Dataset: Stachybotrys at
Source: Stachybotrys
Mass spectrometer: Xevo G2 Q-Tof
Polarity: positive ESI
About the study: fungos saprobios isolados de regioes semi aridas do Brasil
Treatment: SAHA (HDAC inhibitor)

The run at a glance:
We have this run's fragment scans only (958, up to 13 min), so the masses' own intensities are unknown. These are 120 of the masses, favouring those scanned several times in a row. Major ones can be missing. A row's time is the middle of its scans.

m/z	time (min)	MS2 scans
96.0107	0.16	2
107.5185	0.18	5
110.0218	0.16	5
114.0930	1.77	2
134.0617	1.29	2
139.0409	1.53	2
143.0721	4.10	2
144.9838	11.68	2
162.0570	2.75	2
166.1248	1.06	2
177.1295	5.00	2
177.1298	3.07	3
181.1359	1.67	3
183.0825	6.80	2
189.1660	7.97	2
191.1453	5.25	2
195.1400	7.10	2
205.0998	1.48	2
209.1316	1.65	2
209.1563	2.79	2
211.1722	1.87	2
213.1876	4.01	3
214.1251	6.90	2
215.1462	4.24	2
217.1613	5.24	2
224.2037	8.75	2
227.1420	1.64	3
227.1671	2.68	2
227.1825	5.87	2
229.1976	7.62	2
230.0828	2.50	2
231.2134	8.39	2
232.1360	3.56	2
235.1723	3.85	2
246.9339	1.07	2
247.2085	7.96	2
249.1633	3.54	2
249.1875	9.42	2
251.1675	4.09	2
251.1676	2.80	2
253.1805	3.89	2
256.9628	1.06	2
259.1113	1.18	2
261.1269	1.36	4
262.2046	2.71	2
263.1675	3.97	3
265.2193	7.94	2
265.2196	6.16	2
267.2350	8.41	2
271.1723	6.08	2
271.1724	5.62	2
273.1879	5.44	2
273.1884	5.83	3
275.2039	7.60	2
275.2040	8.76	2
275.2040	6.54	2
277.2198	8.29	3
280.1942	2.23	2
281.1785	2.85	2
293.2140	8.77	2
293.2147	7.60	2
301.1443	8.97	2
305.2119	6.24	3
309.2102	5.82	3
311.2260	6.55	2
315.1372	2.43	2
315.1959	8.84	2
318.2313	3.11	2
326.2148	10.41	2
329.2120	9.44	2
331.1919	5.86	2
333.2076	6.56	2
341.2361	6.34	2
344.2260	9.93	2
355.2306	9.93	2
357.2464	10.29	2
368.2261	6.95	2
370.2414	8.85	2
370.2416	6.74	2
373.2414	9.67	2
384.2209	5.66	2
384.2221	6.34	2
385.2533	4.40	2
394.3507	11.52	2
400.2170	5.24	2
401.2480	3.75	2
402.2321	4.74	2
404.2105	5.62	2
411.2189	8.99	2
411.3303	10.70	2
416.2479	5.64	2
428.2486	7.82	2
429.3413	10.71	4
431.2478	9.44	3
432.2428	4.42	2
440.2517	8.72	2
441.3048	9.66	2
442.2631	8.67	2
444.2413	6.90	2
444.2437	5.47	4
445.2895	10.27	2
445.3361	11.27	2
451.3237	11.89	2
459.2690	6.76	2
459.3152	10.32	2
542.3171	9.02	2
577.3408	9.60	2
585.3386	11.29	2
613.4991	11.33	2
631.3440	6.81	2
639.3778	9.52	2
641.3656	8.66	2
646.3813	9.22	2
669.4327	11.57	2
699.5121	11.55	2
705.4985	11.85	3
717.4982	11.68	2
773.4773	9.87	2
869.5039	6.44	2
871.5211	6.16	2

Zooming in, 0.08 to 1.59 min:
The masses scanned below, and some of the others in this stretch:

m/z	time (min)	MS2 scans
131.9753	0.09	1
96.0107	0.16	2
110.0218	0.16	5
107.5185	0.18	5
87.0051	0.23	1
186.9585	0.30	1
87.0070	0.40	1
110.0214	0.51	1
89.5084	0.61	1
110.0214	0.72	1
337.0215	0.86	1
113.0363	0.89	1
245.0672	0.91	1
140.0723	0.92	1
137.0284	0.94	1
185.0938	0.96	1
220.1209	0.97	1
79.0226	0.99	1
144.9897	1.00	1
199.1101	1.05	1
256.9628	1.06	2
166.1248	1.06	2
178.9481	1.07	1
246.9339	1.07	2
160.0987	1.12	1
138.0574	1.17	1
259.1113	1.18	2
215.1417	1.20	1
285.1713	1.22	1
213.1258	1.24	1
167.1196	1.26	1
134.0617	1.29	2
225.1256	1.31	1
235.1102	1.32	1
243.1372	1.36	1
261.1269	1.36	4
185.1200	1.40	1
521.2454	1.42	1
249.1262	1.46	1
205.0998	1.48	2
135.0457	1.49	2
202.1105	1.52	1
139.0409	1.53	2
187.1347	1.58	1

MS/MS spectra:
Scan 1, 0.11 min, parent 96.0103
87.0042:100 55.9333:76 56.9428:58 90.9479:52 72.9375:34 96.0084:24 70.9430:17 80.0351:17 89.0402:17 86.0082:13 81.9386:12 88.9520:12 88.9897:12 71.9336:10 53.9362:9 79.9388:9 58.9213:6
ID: Reads as inorganic or metal-containing ion. (p = 0.80)

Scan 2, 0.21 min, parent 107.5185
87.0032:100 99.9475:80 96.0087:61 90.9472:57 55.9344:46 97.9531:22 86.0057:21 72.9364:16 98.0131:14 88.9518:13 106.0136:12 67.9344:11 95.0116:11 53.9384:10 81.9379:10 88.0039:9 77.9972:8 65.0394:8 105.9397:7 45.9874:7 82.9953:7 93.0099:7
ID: No formula scored well. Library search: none.

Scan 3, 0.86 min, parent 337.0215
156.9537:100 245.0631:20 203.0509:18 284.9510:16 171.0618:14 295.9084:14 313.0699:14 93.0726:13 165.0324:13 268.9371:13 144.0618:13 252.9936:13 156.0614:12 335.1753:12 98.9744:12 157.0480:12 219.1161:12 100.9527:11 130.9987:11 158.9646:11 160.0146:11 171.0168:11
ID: Precursor loses C6H12O6 to 156.9537. No formula scored well. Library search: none.

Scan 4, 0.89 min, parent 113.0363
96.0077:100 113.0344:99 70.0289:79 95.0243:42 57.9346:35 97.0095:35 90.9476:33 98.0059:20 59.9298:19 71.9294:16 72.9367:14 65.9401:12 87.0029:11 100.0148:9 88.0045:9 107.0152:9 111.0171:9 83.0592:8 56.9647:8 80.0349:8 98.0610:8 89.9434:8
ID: Ion C4H5N2O2+, likely [M+H]+ of C4H4N2O2; structure open. (p = 0.97).
Peaks: 113.0344 = C4H5N2O2+ (precursor); 96.0077 = C4H2NO2+ loss of NH3; 95.0243 = C4H3N2O+ loss of H2O; 70.0289 = C3H4NO+ loss of HNCO
Possible structures for C4H4N2O2 [M+H]+ (probability): 35% Uracil, O=c1cc[nH]c(=O)[nH]1; 65% other

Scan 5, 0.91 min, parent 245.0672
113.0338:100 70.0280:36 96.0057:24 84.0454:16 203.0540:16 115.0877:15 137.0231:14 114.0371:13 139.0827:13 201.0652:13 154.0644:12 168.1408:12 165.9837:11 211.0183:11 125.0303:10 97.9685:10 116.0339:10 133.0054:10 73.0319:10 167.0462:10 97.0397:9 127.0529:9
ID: Precursor loses C2H2O to 203.0540. Fragments with one fitting formula: 116.0339 C4H6NO3+, 113.0338 C4H5N2O2+, 97.0397 C4H5N2O+, 70.0280 C3H4NO+. No formula scored well. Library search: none.

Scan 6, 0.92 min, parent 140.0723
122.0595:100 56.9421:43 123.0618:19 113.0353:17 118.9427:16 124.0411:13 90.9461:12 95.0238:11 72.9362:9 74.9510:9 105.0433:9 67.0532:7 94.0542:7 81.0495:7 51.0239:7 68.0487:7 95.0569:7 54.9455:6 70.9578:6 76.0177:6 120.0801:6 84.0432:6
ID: Ion C7H10NO2+, likely [M+H]+ of C7H9NO2; structure open. Much of the strong signal is not assigned to this ion.

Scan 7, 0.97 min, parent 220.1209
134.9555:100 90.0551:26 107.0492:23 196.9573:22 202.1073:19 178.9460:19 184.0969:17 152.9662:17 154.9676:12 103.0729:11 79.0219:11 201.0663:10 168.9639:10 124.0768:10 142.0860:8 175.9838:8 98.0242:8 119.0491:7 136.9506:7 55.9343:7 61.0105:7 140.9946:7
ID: Ion formula probably C9H18NO5+. Much of the strong signal is not assigned to this ion.

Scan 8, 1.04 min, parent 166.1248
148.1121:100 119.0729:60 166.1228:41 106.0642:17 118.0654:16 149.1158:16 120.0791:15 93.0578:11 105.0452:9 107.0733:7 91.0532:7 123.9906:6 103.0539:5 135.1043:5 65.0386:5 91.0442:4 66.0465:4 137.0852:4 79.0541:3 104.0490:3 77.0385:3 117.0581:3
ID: The ion is C10H16NO+. (p = 1.00). Likely class: Pyridines and derivatives.
Peaks: 166.1228 = C10H16NO+ (precursor); 148.1121 = C10H14N+ loss of H2O; 119.0729 = C8H9N+•; 118.0654 = C8H8N+; 106.0642 = C7H8N+ loss of C3H8O; 103.0539 = C8H7+; 93.0578 = C6H7N+•; 91.0532 = C7H7+ loss of C3H9NO; 65.0386 = C5H5+

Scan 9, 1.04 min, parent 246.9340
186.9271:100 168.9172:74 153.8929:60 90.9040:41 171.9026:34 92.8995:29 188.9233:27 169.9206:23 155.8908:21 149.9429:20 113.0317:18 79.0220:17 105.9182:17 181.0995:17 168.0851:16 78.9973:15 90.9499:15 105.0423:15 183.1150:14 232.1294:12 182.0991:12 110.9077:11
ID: No formula scored well. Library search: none.

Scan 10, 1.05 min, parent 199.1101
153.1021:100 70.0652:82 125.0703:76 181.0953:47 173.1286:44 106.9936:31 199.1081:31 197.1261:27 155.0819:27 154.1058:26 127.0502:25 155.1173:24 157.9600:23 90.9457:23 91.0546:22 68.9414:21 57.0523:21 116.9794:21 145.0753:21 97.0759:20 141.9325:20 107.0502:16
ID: Ion C9H15N2O3+, likely [M+H]+ of C9H14N2O3; structure open.

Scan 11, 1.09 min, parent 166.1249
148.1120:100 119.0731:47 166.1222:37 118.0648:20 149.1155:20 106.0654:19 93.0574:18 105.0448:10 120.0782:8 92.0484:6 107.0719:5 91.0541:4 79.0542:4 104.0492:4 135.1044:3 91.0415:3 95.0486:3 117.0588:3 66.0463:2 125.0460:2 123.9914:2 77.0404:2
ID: The ion is C10H16NO+. (p = 1.00). Likely class: Pyridines and derivatives.
Peaks: 166.1222 = C10H16NO+ (precursor); 148.1120 = C10H14N+ loss of H2O; 119.0731 = C8H9N+•; 118.0648 = C8H8N+; 106.0654 = C7H8N+ loss of C3H8O; 93.0574 = C6H7N+•; 92.0484 = C6H6N+ loss of C4H10O; 91.0541 = C7H7+ loss of C3H9NO

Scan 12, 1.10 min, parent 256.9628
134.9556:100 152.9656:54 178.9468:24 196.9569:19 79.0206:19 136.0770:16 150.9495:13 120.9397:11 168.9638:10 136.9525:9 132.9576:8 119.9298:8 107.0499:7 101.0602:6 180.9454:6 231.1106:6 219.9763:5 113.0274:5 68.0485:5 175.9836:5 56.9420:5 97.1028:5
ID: Reads as inorganic or metal-containing ion. A better scan would help confirm this. (p = 0.76)

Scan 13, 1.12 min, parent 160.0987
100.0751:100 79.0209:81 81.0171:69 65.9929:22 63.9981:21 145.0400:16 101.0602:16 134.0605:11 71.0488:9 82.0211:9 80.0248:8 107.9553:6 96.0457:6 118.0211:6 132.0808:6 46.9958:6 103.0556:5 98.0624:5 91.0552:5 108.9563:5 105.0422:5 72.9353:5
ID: Ion C7H14NO3+, likely [M+H]+ of C7H13NO3; structure open. Much of the strong signal is not assigned to this ion.

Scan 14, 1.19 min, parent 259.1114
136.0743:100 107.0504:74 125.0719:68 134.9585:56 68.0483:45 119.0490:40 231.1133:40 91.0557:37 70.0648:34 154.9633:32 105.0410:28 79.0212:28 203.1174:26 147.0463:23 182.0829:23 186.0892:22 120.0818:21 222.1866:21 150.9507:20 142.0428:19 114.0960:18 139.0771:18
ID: Ion formula probably C14H15N2O3+. A better scan would help confirm this.

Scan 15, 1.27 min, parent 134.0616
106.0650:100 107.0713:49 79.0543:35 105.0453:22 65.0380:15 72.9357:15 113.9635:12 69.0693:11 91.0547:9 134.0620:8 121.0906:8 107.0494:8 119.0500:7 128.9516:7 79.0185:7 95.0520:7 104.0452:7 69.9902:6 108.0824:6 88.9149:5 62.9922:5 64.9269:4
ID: Ion C8H8NO+, likely [M+H]+ of C8H7NO; structure open. (p = 0.89).
Peaks: 107.0494 = C7H7O+ loss of HCN; 106.0650 = C7H8N+ loss of CO; 91.0547 = C7H7+ loss of HNCO; 79.0543 = C6H7+ loss of C2HNO; 79.0185 = C5H3O+ loss of C3H5N; 65.0380 = C5H5+ loss of C3H3NO

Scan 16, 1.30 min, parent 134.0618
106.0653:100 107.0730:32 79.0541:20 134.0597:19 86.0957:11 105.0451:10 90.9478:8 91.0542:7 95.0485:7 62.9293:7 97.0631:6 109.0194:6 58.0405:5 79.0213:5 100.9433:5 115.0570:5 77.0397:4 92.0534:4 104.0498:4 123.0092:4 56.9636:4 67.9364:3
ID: Ion C8H8NO+, likely [M+H]+ of C8H7NO; structure open. (p = 0.93).
Peaks: 134.0597 = C8H8NO+ (precursor); 106.0653 = C7H8N+ loss of CO; 104.0498 = C7H6N+ loss of CH2O; 95.0485 = C6H7O+ loss of C2HN; 91.0542 = C7H7+ loss of HNCO; 79.0541 = C6H7+ loss of C2HNO
Possible structures for C8H7NO [M+H]+ (probability): 7% 2-Oxindole, O=C1Cc2ccccc2N1; 4% 3-methyl-6-azabicyclo[3.2.1]octa-1(8),2,4-trien-7-one, Cc1cc2cc(c1)C(=O)N2; 89% other

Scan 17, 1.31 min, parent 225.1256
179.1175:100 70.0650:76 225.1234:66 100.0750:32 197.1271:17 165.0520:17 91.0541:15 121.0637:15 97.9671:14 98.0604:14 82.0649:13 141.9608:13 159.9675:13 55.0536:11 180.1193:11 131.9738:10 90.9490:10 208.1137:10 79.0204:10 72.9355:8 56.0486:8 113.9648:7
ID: Ion C11H17N2O3+, likely [M+H]+ of C11H16N2O3; structure open. (p = 0.91).
Peaks: 225.1234 = C11H17N2O3+ (precursor); 197.1271 = C10H17N2O2+ loss of CO; 179.1175 = C10H15N2O+ loss of CH2O2; 121.0637 = C8H9O+; 100.0750 = C5H10NO+; 98.0604 = C5H8NO+; 91.0541 = C7H7+; 82.0649 = C5H8N+; 70.0650 = C4H8N+; 56.0486 = C3H6N+; 55.0536 = C4H7+

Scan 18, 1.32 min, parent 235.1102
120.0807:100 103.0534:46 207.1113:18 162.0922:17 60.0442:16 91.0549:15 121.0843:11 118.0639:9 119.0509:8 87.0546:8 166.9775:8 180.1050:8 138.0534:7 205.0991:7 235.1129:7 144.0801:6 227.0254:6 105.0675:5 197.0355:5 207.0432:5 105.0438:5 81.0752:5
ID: Ion C12H15N2O3+, likely [M+H]+ of C12H14N2O3; structure open. (p = 0.80). Likely class: Carboxylic acids and derivatives.
Peaks: 207.1113 = C11H15N2O2+ loss of CO; 144.0801 = C10H10N+ loss of C2H5NO3; 120.0807 = C8H10N+; 118.0639 = C8H8N+; 105.0438 = C6H5N2+; 103.0534 = C8H7+; 91.0549 = C7H7+; 87.0546 = C3H7N2O+; 60.0442 = C2H6NO+
Possible structures (probability): 44% CYCLO(-PHE-SER), O=C1NC(Cc2ccccc2)C(=O)NC1CO as [M+H]+; 15% Ser-phe, NC(CO)C(=O)NC(Cc1ccccc1)C(=O)O as [M+H-H2O]+; 41% other

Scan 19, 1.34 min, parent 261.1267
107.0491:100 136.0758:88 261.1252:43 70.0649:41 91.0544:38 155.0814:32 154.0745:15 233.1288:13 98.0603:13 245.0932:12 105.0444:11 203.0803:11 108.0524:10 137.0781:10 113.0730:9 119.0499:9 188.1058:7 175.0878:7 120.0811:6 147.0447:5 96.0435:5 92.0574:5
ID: Likely cyclo(tyrosyl-prolyl), O=C1NC(Cc2ccc(O)cc2)C(=O)N2CCCC12 or a close isomer (C14H16N2O3, [M+H]+). (p = 0.87). Likely class: Carboxylic acids and derivatives.
Peaks: 261.1252 = C14H17N2O3+ (precursor); 245.0932 = C13H13N2O3+ loss of CH4; 233.1288 = C13H17N2O2+ loss of CO; 203.0803 = C11H11N2O2+ loss of C3H6O; 188.1058 = C12H14NO+ loss of C2H3NO2; 155.0814 = C7H11N2O2+; 147.0447 = C9H7O2+; 136.0758 = C8H10NO+; 120.0811 = C8H10N+; 119.0499 = C8H7O+; 107.0491 = C7H7O+; 105.0444 = C6H5N2+; 98.0603 = C5H8NO+; 96.0435 = C5H6NO+; 91.0544 = C7H7+; 70.0649 = C4H8N+

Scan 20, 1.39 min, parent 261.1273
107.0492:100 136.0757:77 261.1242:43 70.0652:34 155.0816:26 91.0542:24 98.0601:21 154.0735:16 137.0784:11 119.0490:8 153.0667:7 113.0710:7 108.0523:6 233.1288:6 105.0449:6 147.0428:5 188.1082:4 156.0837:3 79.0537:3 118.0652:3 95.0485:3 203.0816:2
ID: The ion is C14H17N2O3+. (p = 1.00). Likely class: Carboxylic acids and derivatives. Possibly formed in the source.
Peaks: 261.1242 = C14H17N2O3+ (precursor); 233.1288 = C13H17N2O2+ loss of CO; 155.0816 = C7H11N2O2+; 154.0735 = C7H10N2O2+•; 147.0428 = C9H7O2+; 136.0757 = C8H10NO+; 119.0490 = C8H7O+; 113.0710 = C5H9N2O+; 107.0492 = C7H7O+; 105.0449 = C6H5N2+; 98.0601 = C5H8NO+; 91.0542 = C7H7+; 70.0652 = C4H8N+

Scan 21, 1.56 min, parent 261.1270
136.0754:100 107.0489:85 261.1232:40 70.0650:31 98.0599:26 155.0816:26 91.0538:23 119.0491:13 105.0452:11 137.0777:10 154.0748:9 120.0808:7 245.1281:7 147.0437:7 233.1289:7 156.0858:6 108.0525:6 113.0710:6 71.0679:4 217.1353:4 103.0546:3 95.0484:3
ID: Likely cyclo(tyrosyl-prolyl), O=C1NC(Cc2ccc(O)cc2)C(=O)N2CCCC12 or a close isomer (C14H16N2O3, [M+H]+). (p = 0.87).
Peaks: 261.1232 = C14H17N2O3+ (precursor); 233.1289 = C13H17N2O2+ loss of CO; 155.0816 = C7H11N2O2+; 147.0437 = C9H7O2+; 136.0754 = C8H10NO+; 120.0808 = C8H10N+; 119.0491 = C8H7O+; 113.0710 = C5H9N2O+; 107.0489 = C7H7O+; 105.0452 = C6H5N2+; 98.0599 = C5H8NO+; 91.0538 = C7H7+; 70.0650 = C4H8N+

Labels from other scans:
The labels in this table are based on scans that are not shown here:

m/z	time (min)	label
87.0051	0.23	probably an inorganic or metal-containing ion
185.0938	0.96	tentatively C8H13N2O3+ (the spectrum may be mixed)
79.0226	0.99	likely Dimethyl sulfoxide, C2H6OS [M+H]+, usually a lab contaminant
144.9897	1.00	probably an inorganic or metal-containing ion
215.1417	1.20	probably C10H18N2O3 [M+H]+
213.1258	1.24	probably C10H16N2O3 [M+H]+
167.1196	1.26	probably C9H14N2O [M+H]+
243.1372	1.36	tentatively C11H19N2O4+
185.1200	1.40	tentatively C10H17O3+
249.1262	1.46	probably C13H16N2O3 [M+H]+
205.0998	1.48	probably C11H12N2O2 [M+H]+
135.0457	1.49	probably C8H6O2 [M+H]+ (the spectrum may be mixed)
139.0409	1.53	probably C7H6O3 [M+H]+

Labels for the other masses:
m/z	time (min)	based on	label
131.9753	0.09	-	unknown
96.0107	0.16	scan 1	probably an inorganic or metal-containing ion
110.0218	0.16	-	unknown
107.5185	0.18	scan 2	unknown
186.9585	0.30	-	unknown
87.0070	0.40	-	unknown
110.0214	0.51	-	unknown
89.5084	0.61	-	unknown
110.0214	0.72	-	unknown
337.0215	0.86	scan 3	unknown
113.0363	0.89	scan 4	probably C4H4N2O2 [M+H]+
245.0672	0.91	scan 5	unknown
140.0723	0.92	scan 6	probably C7H9NO2 [M+H]+ (the spectrum may be mixed)
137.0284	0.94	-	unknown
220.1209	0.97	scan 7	tentatively C9H18NO5+ (the spectrum may be mixed)
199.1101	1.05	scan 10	probably C9H14N2O3 [M+H]+
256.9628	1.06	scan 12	probably an inorganic or metal-containing ion
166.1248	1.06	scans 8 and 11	C10H16NO+
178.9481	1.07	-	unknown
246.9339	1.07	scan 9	unknown
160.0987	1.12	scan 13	probably C7H13NO3 [M+H]+ (the spectrum may be mixed)
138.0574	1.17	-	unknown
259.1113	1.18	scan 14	tentatively C14H15N2O3+
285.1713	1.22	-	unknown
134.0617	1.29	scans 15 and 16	probably C8H7NO [M+H]+
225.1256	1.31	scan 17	probably C11H16N2O3 [M+H]+
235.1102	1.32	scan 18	probably C12H14N2O3 [M+H]+
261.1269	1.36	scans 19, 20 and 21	likely cyclo(tyrosyl-prolyl) or an isomer, C14H16N2O3 [M+H]+
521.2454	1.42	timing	probably [2M+H]+ of the molecule that gives 261.1269 (likely cyclo(tyrosyl-prolyl) or an isomer)
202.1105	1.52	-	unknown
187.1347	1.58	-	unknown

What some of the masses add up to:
- At 1.36 min, 2 masses probably come from one molecule, likely cyclo(tyrosyl-prolyl) or an isomer (C14H16N2O3): 261.1269 [M+H]+ and 521.2454 [2M+H]+.